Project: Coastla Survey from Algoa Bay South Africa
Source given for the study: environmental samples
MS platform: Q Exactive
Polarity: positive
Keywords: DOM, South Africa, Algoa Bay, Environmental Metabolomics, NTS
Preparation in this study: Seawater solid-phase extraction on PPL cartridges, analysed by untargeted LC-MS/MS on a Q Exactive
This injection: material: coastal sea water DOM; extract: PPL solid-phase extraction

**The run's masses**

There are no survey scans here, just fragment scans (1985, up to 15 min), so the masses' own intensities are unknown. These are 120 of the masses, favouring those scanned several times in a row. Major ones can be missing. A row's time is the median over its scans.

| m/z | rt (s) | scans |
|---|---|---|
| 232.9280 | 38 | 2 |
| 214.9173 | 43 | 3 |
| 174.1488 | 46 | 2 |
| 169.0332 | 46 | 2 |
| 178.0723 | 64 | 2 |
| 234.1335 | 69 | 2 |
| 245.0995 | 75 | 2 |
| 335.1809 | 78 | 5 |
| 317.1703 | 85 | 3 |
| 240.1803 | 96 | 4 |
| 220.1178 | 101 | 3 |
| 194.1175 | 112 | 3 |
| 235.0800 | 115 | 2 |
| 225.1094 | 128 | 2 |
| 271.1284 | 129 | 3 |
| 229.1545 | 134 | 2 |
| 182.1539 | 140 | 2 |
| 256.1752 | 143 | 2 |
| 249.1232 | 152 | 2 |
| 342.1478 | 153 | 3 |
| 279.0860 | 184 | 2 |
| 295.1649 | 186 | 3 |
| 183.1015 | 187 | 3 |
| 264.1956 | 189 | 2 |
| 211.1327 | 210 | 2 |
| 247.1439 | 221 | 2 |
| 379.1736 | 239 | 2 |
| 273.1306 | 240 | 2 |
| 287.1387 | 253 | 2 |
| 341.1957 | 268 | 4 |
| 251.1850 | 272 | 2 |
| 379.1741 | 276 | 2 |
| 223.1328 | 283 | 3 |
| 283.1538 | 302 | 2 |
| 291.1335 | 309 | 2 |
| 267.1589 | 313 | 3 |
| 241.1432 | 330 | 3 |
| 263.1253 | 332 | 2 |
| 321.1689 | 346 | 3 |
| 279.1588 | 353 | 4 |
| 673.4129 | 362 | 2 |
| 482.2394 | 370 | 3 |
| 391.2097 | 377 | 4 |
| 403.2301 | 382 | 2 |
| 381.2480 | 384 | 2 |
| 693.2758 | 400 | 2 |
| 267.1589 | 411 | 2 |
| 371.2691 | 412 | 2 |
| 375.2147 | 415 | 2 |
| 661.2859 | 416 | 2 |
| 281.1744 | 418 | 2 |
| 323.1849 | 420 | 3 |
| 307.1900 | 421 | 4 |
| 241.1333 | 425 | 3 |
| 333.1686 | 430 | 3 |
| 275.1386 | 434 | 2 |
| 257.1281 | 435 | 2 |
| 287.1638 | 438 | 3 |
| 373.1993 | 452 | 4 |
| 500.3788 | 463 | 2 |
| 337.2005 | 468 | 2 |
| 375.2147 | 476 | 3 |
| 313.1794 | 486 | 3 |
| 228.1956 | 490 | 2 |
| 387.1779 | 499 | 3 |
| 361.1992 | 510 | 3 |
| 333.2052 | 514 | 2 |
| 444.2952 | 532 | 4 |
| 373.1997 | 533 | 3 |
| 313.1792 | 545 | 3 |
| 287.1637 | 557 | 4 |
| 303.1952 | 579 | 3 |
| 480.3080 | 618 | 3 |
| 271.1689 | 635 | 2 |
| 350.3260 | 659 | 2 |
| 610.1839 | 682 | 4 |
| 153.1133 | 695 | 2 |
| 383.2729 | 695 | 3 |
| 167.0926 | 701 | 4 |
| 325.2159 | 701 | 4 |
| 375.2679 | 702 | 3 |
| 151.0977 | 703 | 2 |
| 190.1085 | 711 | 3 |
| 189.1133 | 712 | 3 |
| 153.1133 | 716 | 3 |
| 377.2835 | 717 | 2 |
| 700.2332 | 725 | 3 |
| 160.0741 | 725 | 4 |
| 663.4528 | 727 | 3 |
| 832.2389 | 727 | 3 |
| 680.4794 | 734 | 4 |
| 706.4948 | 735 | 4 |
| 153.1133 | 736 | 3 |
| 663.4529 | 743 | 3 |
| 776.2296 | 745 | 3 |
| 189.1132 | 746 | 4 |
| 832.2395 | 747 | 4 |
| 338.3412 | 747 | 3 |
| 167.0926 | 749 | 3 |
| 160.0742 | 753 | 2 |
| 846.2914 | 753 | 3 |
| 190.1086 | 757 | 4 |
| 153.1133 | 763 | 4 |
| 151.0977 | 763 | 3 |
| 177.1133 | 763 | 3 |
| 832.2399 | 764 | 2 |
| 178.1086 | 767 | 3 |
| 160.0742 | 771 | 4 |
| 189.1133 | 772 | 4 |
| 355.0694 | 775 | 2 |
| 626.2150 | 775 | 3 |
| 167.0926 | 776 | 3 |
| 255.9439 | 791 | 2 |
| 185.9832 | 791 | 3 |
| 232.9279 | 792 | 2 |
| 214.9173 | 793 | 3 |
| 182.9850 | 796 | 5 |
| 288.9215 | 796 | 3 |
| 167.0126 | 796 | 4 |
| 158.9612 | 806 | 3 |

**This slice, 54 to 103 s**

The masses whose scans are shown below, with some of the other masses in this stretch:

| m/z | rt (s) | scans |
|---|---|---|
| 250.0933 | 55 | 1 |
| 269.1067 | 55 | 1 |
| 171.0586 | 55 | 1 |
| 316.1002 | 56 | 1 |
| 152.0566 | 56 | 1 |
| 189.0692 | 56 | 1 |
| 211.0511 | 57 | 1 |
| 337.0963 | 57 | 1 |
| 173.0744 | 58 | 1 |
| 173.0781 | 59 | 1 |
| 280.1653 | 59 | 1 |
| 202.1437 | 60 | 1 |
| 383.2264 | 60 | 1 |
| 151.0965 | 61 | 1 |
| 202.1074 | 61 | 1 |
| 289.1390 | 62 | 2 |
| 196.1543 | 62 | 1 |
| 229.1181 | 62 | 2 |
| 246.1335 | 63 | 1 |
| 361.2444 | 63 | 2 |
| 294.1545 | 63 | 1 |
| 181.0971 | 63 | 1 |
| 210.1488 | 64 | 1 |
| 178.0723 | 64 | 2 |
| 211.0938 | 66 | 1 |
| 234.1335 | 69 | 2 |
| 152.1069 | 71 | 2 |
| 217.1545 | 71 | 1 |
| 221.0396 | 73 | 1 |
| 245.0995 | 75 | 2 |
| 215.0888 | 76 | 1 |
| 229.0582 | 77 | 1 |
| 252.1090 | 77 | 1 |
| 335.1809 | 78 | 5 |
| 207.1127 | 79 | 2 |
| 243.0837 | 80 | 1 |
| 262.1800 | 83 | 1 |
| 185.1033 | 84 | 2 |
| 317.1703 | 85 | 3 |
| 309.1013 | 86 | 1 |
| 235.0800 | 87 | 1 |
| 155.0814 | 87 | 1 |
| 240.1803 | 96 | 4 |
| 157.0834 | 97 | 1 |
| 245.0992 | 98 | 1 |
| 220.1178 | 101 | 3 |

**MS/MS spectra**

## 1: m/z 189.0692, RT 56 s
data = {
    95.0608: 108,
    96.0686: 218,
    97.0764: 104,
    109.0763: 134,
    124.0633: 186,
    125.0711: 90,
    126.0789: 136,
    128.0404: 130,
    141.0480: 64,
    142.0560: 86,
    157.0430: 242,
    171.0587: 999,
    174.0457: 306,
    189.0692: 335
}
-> The ion is C7H13N2O2S+.
Peaks: 189.0692 C7H13N2O2S+ (precursor) | 171.0587 C7H11N2OS+ (loss of H2O) | 157.0430 C6H9N2OS+ (loss of CH4O) | 141.0480 C6H9N2S+ (loss of CH4O2) | 125.0711 C6H9N2O+ (loss of CH4OS) | 124.0633 C6H8N2O+• | 109.0763 C6H9N2+ (loss of CH4O2S) | 97.0764 C5H9N2+ (loss of C2H4O2S) | 95.0608 C5H7N2+ (loss of C2H6O2S)

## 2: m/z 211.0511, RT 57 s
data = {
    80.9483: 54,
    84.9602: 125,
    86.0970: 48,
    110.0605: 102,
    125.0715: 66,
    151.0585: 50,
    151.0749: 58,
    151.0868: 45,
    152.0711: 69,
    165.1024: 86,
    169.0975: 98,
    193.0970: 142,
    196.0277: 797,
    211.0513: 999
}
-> The ion is C7H12N2NaO2S+. Another ion of the same compound would help confirm this.
Peaks: 211.0513 C7H12N2NaO2S+ (precursor) | 125.0715 C6H9N2O+ (loss of CH3NaOS) | 110.0605 C6H8NO+ | 86.0970 C5H12N+

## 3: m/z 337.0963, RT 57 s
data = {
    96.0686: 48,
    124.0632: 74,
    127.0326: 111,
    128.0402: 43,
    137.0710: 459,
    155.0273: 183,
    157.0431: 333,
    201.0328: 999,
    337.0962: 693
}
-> Tentative composition C14H17N4O4S+.
Peaks: 337.0962 C14H17N4O4S+ (precursor) | 201.0328 C7H9N2O3S+ | 157.0431 C6H9N2OS+ | 155.0273 C6H7N2OS+ | 137.0710 C7H9N2O+ | 127.0326 C5H7N2S+

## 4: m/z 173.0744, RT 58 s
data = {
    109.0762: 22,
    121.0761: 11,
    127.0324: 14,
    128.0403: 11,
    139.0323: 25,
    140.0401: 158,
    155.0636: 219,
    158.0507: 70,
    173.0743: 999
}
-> Ion C7H13N2OS+, likely [M+H]+ of C7H12N2OS; structure open.
Peaks: 173.0743 C7H13N2OS+ (precursor) | 155.0636 C7H11N2S+ (loss of H2O) | 140.0401 C6H8N2S+• | 139.0323 C6H7N2S+ | 127.0324 C5H7N2S+ (loss of C2H6O) | 121.0761 C7H9N2+ | 109.0762 C6H9N2+ (loss of CH4OS)

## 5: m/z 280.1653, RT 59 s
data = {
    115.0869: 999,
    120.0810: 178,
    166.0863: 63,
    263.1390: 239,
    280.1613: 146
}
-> Ion C14H22N3O3+, likely [M+H]+ of C14H21N3O3; structure open. Class: Carboxylic acids and derivatives.
Structure candidates for C14H21N3O3 [M+H]+, most likely first: 2-[[(2R)-2,5-diaminopentanoyl]amino]-3-phenylpropanoic acid, NCCCC(N)C(=O)NC(Cc1ccccc1)C(=O)O (in silico), p=0.13 | other, p=0.87
Peaks: 263.1390 C14H19N2O3+ (loss of NH3) | 166.0863 C9H12NO2+ | 120.0810 C8H10N+ | 115.0869 C5H11N2O+

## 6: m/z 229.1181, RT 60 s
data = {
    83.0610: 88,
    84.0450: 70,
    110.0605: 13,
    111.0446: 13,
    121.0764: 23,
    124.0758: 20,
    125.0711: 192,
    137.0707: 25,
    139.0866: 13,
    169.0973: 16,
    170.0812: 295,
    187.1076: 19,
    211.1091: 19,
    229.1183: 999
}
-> The ion is C10H17N2O4+.
Peaks: 229.1183 C10H17N2O4+ (precursor) | 211.1091 C10H15N2O3+ (loss of H2O) | 187.1076 C8H15N2O3+ (loss of C2H2O) | 170.0812 C8H12NO3+ (loss of C2H5NO) | 169.0973 C8H13N2O2+ (loss of C2H4O2) | 139.0866 C7H11N2O+ (loss of C3H6O3) | 137.0707 C7H9N2O+ (loss of C3H8O3) | 125.0711 C6H9N2O+ | 124.0758 C7H10NO+ | 121.0764 C7H9N2+ | 111.0446 C6H7O2+ | 110.0605 C6H8NO+ | 84.0450 C4H6NO+ | 83.0610 C4H7N2+

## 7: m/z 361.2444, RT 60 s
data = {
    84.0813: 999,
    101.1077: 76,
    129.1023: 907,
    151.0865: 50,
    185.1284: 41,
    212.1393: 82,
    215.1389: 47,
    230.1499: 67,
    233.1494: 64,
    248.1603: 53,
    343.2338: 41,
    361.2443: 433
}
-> Ion C16H33N4O5+, likely [M+H]+ of C16H32N4O5; structure open. Class: Polypeptides.
Structure candidates for C16H32N4O5 [M+H]+, most likely first: Thr-Lys-Leu, CC(C)CC(NC(=O)C(CCCCN)NC(=O)C(N)C(C)O)C(=O)O, p=0.27 | Thr-Lys-Ile, CCC(C)C(NC(=O)C(CCCCN)NC(=O)C(N)C(C)O)C(=O)O, p=0.05 | other, p=0.68
Peaks: 361.2443 C16H33N4O5+ (precursor) | 343.2338 C16H31N4O4+ (loss of H2O) | 248.1603 C10H22N3O4+ | 233.1494 C10H21N2O4+ | 230.1499 C10H20N3O3+ | 215.1389 C10H19N2O3+ | 212.1393 C10H18N3O2+ | 185.1284 C9H17N2O2+ | 151.0865 C8H11N2O+ | 129.1023 C6H13N2O+ | 101.1077 C5H13N2+ | 84.0813 C5H10N+

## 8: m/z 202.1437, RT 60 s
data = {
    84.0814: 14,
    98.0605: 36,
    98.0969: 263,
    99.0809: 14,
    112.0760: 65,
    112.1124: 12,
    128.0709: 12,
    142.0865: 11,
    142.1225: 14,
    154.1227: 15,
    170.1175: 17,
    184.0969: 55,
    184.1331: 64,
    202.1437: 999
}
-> The ion is C10H20NO3+.
Peaks: 202.1437 C10H20NO3+ (precursor) | 184.1331 C10H18NO2+ (loss of H2O) | 170.1175 C9H16NO2+ (loss of CH4O) | 154.1227 C9H16NO+ (loss of CH4O2) | 142.1225 C8H16NO+ (loss of C2H4O2) | 142.0865 C7H12NO2+ (loss of C3H8O) | 128.0709 C6H10NO2+ (loss of C4H10O) | 112.1124 C7H14N+ (loss of C3H6O3) | 112.0760 C6H10NO+ (loss of C4H10O2) | 99.0809 C6H11O+ | 98.0969 C6H12N+ | 98.0605 C5H8NO+ | 84.0814 C5H10N+

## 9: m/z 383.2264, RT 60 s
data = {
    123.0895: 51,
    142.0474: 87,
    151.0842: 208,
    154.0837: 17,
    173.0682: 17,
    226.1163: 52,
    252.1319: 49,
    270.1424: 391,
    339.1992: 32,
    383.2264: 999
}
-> Appears at about the same time as scan 7, and together they fit one molecule, C16H32N4O5, as [M+H]+ there and [M+Na]+ here. The ion is then C16H32N4NaO5+.
Structure candidates for C16H32N4O5 [M+Na]+, most likely first: Thr-Lys-Leu, CC(C)CC(NC(=O)C(CCCCN)NC(=O)C(N)C(C)O)C(=O)O, p=0.05 | Ile-Lys-Thr, CCC(C)C(N)C(=O)NC(CCCCN)C(=O)NC(C(=O)O)C(C)O, p=0.04 | CCC(C)C(N)C(=O)NC(CCCCN)C(=O)NC(CO)C(=O)OC (in silico), p=0.04 | other, p=0.87
Peaks: 383.2264 C16H32N4NaO5+ (precursor) | 270.1424 C10H21N3NaO4+ | 252.1319 C10H19N3NaO3+ | 226.1163 C8H17N3NaO3+ | 154.0837 C6H13NNaO2+ | 151.0842 C6H12N2NaO+ | 142.0474 C4H9NNaO3+ | 123.0895 C5H12N2Na+

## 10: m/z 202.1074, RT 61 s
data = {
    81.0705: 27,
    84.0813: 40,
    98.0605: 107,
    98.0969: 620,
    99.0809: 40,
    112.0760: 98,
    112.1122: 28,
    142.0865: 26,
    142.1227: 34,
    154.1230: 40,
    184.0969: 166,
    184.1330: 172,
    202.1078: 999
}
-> The ion is C9H16NO4+.
Peaks: 202.1078 C9H16NO4+ (precursor) | 184.0969 C9H14NO3+ (loss of H2O) | 142.0865 C7H12NO2+ (loss of C2H4O2) | 112.1122 C7H14N+ (loss of C2H2O4) | 112.0760 C6H10NO+ (loss of C3H6O3) | 99.0809 C6H11O+ | 98.0969 C6H12N+ | 98.0605 C5H8NO+ | 84.0813 C5H10N+ | 81.0705 C6H9+

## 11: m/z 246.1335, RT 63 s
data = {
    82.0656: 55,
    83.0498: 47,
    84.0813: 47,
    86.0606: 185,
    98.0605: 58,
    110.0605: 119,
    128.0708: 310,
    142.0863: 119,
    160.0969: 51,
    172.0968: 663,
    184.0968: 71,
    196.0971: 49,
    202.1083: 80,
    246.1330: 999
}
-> Ion C11H20NO5+, likely [M+H]+ of C11H19NO5; structure open.
Peaks: 246.1330 C11H20NO5+ (precursor) | 202.1083 C9H16NO4+ (loss of C2H4O) | 196.0971 C10H14NO3+ | 184.0968 C9H14NO3+ (loss of C2H6O2) | 172.0968 C8H14NO3+ (loss of C3H6O2) | 160.0969 C7H14NO3+ (loss of C4H6O2) | 142.0863 C7H12NO2+ | 128.0708 C6H10NO2+ | 110.0605 C6H8NO+ | 98.0605 C5H8NO+ | 86.0606 C4H8NO+ | 84.0813 C5H10N+ | 83.0498 C5H7O+ | 82.0656 C5H8N+

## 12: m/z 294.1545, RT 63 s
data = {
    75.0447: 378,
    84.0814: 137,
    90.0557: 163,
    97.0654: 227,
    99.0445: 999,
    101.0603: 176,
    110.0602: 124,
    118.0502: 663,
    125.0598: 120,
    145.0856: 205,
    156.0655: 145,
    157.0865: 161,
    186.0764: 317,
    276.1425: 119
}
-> Ion C12H24NO7+, likely [M+H]+ of C12H23NO7; structure open.
Peaks: 157.0865 C8H13O3+ | 156.0655 C7H10NO3+ | 145.0856 C7H13O3+ | 125.0598 C7H9O2+ | 118.0502 C4H8NO3+ | 110.0602 C6H8NO+ | 101.0603 C5H9O2+ | 99.0445 C5H7O2+ | 97.0654 C6H9O+ | 90.0557 C3H8NO2+ | 84.0814 C5H10N+ | 75.0447 C3H7O2+

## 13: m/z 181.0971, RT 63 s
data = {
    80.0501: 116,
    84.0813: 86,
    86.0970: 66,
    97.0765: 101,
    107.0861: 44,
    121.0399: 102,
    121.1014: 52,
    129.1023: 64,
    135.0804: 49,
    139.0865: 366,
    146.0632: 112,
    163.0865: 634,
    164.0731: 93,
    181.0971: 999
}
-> The ion is C9H13N2O2+.
Peaks: 181.0971 C9H13N2O2+ (precursor) | 163.0865 C9H11N2O+ (loss of H2O) | 139.0865 C7H11N2O+ (loss of C2H2O) | 121.0399 C6H5N2O+ (loss of C3H8O) | 107.0861 C8H11+ (loss of CH2N2O2) | 97.0765 C5H9N2+ (loss of C4H4O2) | 84.0813 C5H10N+ (loss of C4H3NO2) | 80.0501 C5H6N+

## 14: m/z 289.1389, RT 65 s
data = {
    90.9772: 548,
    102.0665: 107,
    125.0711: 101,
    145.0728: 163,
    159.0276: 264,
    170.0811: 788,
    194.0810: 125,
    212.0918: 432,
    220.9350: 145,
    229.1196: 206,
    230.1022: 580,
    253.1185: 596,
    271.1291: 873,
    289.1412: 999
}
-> The ion is C12H21N2O6+.
Peaks: 289.1412 C12H21N2O6+ (precursor) | 271.1291 C12H19N2O5+ (loss of H2O) | 253.1185 C12H17N2O4+ (loss of 2 H2O) | 230.1022 C10H16NO5+ (loss of C2H5NO) | 229.1196 C10H17N2O4+ (loss of C2H4O2) | 212.0918 C10H14NO4+ (loss of C2H7NO2) | 194.0810 C10H12NO3+ | 170.0811 C8H12NO3+ | 125.0711 C6H9N2O+

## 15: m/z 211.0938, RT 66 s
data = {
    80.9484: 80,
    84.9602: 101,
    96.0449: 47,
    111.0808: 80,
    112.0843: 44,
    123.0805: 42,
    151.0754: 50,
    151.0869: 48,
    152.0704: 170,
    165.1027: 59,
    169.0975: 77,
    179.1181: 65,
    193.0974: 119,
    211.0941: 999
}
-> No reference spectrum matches. Formula: undetermined. Low-mass fragments fit 169.0975 C8H13N2O2+, 165.1027 C9H13N2O+, 151.0869 C8H11N2O+, 111.0808 C7H11O+.

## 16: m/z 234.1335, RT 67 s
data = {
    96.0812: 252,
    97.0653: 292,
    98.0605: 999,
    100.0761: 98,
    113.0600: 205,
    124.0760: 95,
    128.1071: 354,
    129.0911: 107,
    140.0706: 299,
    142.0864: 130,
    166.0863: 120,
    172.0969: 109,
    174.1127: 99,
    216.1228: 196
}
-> Ion C10H20NO5+, likely [M+H]+ of C10H19NO5; structure open.
Peaks: 216.1228 C10H18NO4+ (loss of H2O) | 174.1127 C8H16NO3+ (loss of C2H4O2) | 172.0969 C8H14NO3+ (loss of C2H6O2) | 166.0863 C9H12NO2+ | 142.0864 C7H12NO2+ (loss of C3H8O3) | 140.0706 C7H10NO2+ | 129.0911 C7H13O2+ | 128.1071 C7H14NO+ | 124.0760 C7H10NO+ | 113.0600 C6H9O2+ | 100.0761 C5H10NO+ | 98.0605 C5H8NO+ | 97.0653 C6H9O+ | 96.0812 C6H10N+

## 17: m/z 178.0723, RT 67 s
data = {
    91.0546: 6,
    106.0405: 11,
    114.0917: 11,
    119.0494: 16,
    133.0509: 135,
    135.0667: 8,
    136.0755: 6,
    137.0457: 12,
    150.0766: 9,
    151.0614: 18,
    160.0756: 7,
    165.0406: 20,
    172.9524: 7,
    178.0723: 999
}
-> Tentative composition C7H8N5O+. Another ion of the same compound would help confirm this.
Peaks: 178.0723 C7H8N5O+ (precursor) | 151.0614 C6H7N4O+ (loss of HCN) | 137.0457 C5H5N4O+ (loss of C2H3N) | 135.0667 C6H7N4+ (loss of HNCO) | 133.0509 C6H5N4+ (loss of CH3NO) | 106.0405 C5H4N3+ (loss of C2H4N2O)

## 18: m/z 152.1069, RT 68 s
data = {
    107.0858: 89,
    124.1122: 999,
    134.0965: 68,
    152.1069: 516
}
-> The ion is C9H14NO+.
Peaks: 152.1069 C9H14NO+ (precursor) | 134.0965 C9H12N+ (loss of H2O) | 124.1122 C8H14N+ (loss of CO) | 107.0858 C8H11+ (loss of CH3NO)

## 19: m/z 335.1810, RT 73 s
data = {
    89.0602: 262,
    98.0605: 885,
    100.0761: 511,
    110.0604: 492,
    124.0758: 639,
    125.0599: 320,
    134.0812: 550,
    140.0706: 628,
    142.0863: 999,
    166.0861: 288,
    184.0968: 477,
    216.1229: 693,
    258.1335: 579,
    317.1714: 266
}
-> Ion C14H27N2O7+, likely [M+H]+ of C14H26N2O7; structure open.
Peaks: 317.1714 C14H25N2O6+ (loss of H2O) | 258.1335 C12H20NO5+ (loss of C2H7NO2) | 216.1229 C10H18NO4+ | 184.0968 C9H14NO3+ | 166.0861 C9H12NO2+ | 142.0863 C7H12NO2+ | 140.0706 C7H10NO2+ | 134.0812 C5H12NO3+ | 125.0599 C7H9O2+ | 124.0758 C7H10NO+ | 110.0604 C6H8NO+ | 100.0761 C5H10NO+ | 98.0605 C5H8NO+ | 89.0602 C4H9O2+

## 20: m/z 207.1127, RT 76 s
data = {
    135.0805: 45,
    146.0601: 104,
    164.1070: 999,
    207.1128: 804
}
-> The ion is C11H15N2O2+.
Peaks: 207.1128 C11H15N2O2+ (precursor) | 164.1070 C10H14NO+ (loss of HNCO) | 146.0601 C9H8NO+ (loss of C2H7NO) | 135.0805 C9H11O+ (loss of C2H4N2O)

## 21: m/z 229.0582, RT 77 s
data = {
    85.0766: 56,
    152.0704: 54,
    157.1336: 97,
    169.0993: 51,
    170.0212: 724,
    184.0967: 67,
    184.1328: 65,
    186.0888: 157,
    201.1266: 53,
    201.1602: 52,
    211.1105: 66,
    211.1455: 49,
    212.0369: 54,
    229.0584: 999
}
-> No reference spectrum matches. Formula: undetermined. Low-mass fragments fit 85.0766 C4H9N2+.

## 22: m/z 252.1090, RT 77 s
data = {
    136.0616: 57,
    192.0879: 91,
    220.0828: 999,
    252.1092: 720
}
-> The ion is C10H14N5O3+.
Peaks: 252.1092 C10H14N5O3+ (precursor) | 220.0828 C9H10N5O2+ (loss of CH4O) | 192.0879 C8H10N5O+ (loss of C2H4O2) | 136.0616 C5H6N5+

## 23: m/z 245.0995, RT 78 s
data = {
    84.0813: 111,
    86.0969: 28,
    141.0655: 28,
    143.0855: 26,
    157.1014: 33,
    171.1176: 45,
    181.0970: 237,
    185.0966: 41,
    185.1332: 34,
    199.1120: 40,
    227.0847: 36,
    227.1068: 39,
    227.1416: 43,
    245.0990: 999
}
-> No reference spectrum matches. Formula: undetermined. Low-mass fragments fit 171.1176 C13H15+, 157.1014 C12H13+, 143.0855 C11H11+, 141.0655 C6H9N2O2+, 86.0969 C5H12N+, 84.0813 C5H10N+.

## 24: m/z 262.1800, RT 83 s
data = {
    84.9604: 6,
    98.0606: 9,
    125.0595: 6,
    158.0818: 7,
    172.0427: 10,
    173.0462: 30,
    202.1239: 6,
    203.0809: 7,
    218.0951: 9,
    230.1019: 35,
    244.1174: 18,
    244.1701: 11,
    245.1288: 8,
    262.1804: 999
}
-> Tentative composition C16H24NO2+.

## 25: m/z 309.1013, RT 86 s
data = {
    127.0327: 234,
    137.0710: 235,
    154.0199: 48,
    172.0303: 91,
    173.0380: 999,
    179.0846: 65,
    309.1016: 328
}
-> Tentative composition C13H17N4O3S+.
Peaks: 309.1016 C13H17N4O3S+ (precursor) | 173.0380 C6H9N2O2S+ | 137.0710 C7H9N2O+ | 127.0327 C5H7N2S+

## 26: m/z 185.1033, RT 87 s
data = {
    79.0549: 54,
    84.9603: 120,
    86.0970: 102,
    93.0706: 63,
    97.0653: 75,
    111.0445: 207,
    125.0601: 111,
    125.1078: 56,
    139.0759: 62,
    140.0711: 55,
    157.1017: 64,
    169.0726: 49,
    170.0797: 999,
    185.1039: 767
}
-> Ion C7H13N4O2+, likely [M+H]+ of C7H12N4O2; structure open.
Peaks: 185.1039 C7H13N4O2+ (precursor) | 170.0797 C6H10N4O2+• | 169.0726 C6H9N4O2+ (loss of CH4) | 86.0970 C5H12N+ (loss of C2HN3O2)

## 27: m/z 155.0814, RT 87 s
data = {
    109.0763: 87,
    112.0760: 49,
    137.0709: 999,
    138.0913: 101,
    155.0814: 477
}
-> Ion C7H11N2O2+, likely [M+H]+ of C7H10N2O2; structure open.
Peaks: 155.0814 C7H11N2O2+ (precursor) | 137.0709 C7H9N2O+ (loss of H2O) | 112.0760 C6H10NO+ (loss of HNCO) | 109.0763 C6H9N2+ (loss of CH2O2)

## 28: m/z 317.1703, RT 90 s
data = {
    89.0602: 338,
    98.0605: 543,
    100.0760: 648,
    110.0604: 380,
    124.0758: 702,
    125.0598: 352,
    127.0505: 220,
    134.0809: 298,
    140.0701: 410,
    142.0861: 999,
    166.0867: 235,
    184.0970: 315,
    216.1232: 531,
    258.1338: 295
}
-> The ion is C14H25N2O6+.
Peaks: 258.1338 C12H20NO5+ (loss of C2H5NO) | 216.1232 C10H18NO4+ | 184.0970 C9H14NO3+ | 166.0867 C9H12NO2+ | 142.0861 C7H12NO2+ | 140.0701 C7H10NO2+ | 134.0809 C5H12NO3+ | 127.0505 C5H7N2O2+ | 125.0598 C7H9O2+ | 124.0758 C7H10NO+ | 110.0604 C6H8NO+ | 100.0760 C5H10NO+ | 98.0605 C5H8NO+ | 89.0602 C4H9O2+

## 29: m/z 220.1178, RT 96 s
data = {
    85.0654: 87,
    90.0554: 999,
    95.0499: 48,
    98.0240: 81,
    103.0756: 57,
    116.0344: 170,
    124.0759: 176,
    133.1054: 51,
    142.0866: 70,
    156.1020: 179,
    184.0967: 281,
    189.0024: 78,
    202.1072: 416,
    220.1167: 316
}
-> pantothenic acid, C9H17NO5, [M+H]+, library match (level 2). SMILES CC(C)(CO)C(O)C(=O)NCCC(=O)O. Belongs to Organic oxygen compounds > Organooxygen compounds.
Peaks: 220.1167 C9H18NO5+ (precursor) | 202.1072 C9H16NO4+ (loss of H2O) | 184.0967 C9H14NO3+ (loss of 2 H2O) | 156.1020 C8H14NO2+ (loss of CH2O2 + H2O) | 142.0866 C7H12NO2+ (loss of C2H6O3) | 124.0759 C7H10NO+ | 116.0344 C4H6NO3+ from *C(=O)NCCC(=O)O | 103.0756 C5H11O2+ from *C(O)C(C)(C)CO | 98.0240 C4H4NO2+ | 95.0499 C6H7O+ | 90.0554 C3H8NO2+ | 85.0654 C5H9O+

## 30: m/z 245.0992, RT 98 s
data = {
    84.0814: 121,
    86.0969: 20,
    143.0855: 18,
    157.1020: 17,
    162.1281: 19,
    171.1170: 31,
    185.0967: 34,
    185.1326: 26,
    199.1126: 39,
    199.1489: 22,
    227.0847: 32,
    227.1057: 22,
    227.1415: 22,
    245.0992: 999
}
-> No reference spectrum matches. Formula: undetermined. Low-mass fragments fit 171.1170 C13H15+, 157.1020 C12H13+, 143.0855 C11H11+.

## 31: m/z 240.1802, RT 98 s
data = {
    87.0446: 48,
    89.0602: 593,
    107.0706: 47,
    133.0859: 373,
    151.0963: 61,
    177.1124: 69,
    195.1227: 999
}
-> [M+NH4]+ of C10H22O5, probably 3,6,9,12-Tetraoxatetradecan-1-ol, CCOCCOCCOCCOCCO. Class: Organooxygen compounds.
Structure candidates for C10H22O5 [M+NH4]+, most likely first: 3,6,9,12-Tetraoxatetradecan-1-ol, CCOCCOCCOCCOCCO, p=0.73 | other, p=0.27
Peaks: 195.1227 C8H19O5+ (loss of C2H7N) | 177.1124 C8H17O4+ | 151.0963 C6H15O4+ from *OCCOCCOCCO | 107.0706 C4H11O3+ from *OCCOCCO | 89.0602 C4H9O2+ | 87.0446 C4H7O2+

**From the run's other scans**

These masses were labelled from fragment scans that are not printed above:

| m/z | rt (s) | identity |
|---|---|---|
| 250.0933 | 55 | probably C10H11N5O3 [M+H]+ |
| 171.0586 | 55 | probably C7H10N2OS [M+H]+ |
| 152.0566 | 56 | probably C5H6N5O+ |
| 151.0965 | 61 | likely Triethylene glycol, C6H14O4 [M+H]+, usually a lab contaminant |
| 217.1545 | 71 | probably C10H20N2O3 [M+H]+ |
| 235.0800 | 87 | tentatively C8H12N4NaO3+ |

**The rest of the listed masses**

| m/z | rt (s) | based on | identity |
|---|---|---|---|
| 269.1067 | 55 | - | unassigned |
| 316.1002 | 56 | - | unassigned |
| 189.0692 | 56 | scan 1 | C7H13N2O2S+ |
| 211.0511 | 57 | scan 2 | probably C7H12N2NaO2S+ |
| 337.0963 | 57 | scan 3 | tentatively C14H17N4O4S+ |
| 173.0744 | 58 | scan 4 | probably C7H12N2OS [M+H]+ |
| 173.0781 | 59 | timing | probably [M+Na]+ of the molecule that gives 151.0965 (likely Triethylene glycol), usually a lab contaminant |
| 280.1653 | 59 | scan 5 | probably C14H21N3O3 [M+H]+ |
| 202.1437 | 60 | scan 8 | C10H20NO3+ |
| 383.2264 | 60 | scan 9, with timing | probably [M+Na]+ of the molecule that gives 361.2444 (C16H32N4O5) |
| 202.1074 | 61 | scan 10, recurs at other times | C9H16NO4+ (perhaps background, or a peak's tail) |
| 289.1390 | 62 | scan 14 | C12H21N2O6+ |
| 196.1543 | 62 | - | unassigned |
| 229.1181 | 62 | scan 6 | C10H17N2O4+ |
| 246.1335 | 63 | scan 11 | probably C11H19NO5 [M+H]+ |
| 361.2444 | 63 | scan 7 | probably C16H32N4O5 [M+H]+ |
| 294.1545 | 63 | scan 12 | probably C12H23NO7 [M+H]+ |
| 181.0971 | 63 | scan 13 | C9H13N2O2+ |
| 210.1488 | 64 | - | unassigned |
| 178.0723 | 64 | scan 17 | tentatively C7H8N5O+ |
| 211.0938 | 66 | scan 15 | unassigned |
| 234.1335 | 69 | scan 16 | probably C10H19NO5 [M+H]+ |
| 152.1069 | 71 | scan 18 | C9H14NO+ |
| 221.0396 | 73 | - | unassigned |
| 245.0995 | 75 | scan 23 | unassigned |
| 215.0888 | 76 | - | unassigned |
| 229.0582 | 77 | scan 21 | unassigned |
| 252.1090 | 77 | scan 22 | C10H14N5O3+ |
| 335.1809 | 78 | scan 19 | probably C14H26N2O7 [M+H]+ |
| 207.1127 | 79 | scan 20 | C11H15N2O2+ |
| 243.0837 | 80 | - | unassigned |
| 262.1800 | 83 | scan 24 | tentatively C16H24NO2+ |
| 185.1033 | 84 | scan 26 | probably C7H12N4O2 [M+H]+ |
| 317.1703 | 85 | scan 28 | C14H25N2O6+ |
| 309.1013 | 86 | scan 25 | tentatively C13H17N4O3S+ |
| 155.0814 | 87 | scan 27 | probably C7H10N2O2 [M+H]+ |
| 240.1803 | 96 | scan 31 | likely 3,6,9,12-Tetraoxatetradecan-1-ol, C10H22O5 [M+NH4]+, usually a lab contaminant |
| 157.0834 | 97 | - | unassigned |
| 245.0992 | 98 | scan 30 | unassigned |
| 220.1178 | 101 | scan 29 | putatively pantothenic acid, C9H17NO5 [M+H]+ |

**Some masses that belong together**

- At 61 s, 2 masses probably come from one molecule, likely Triethylene glycol (C6H14O4), usually a lab contaminant: 151.0965 [M+H]+ and 173.0781 [M+Na]+.
- At 63 s, 2 masses probably come from one molecule, C16H32N4O5: 361.2444 [M+H]+ and 383.2264 [M+Na]+.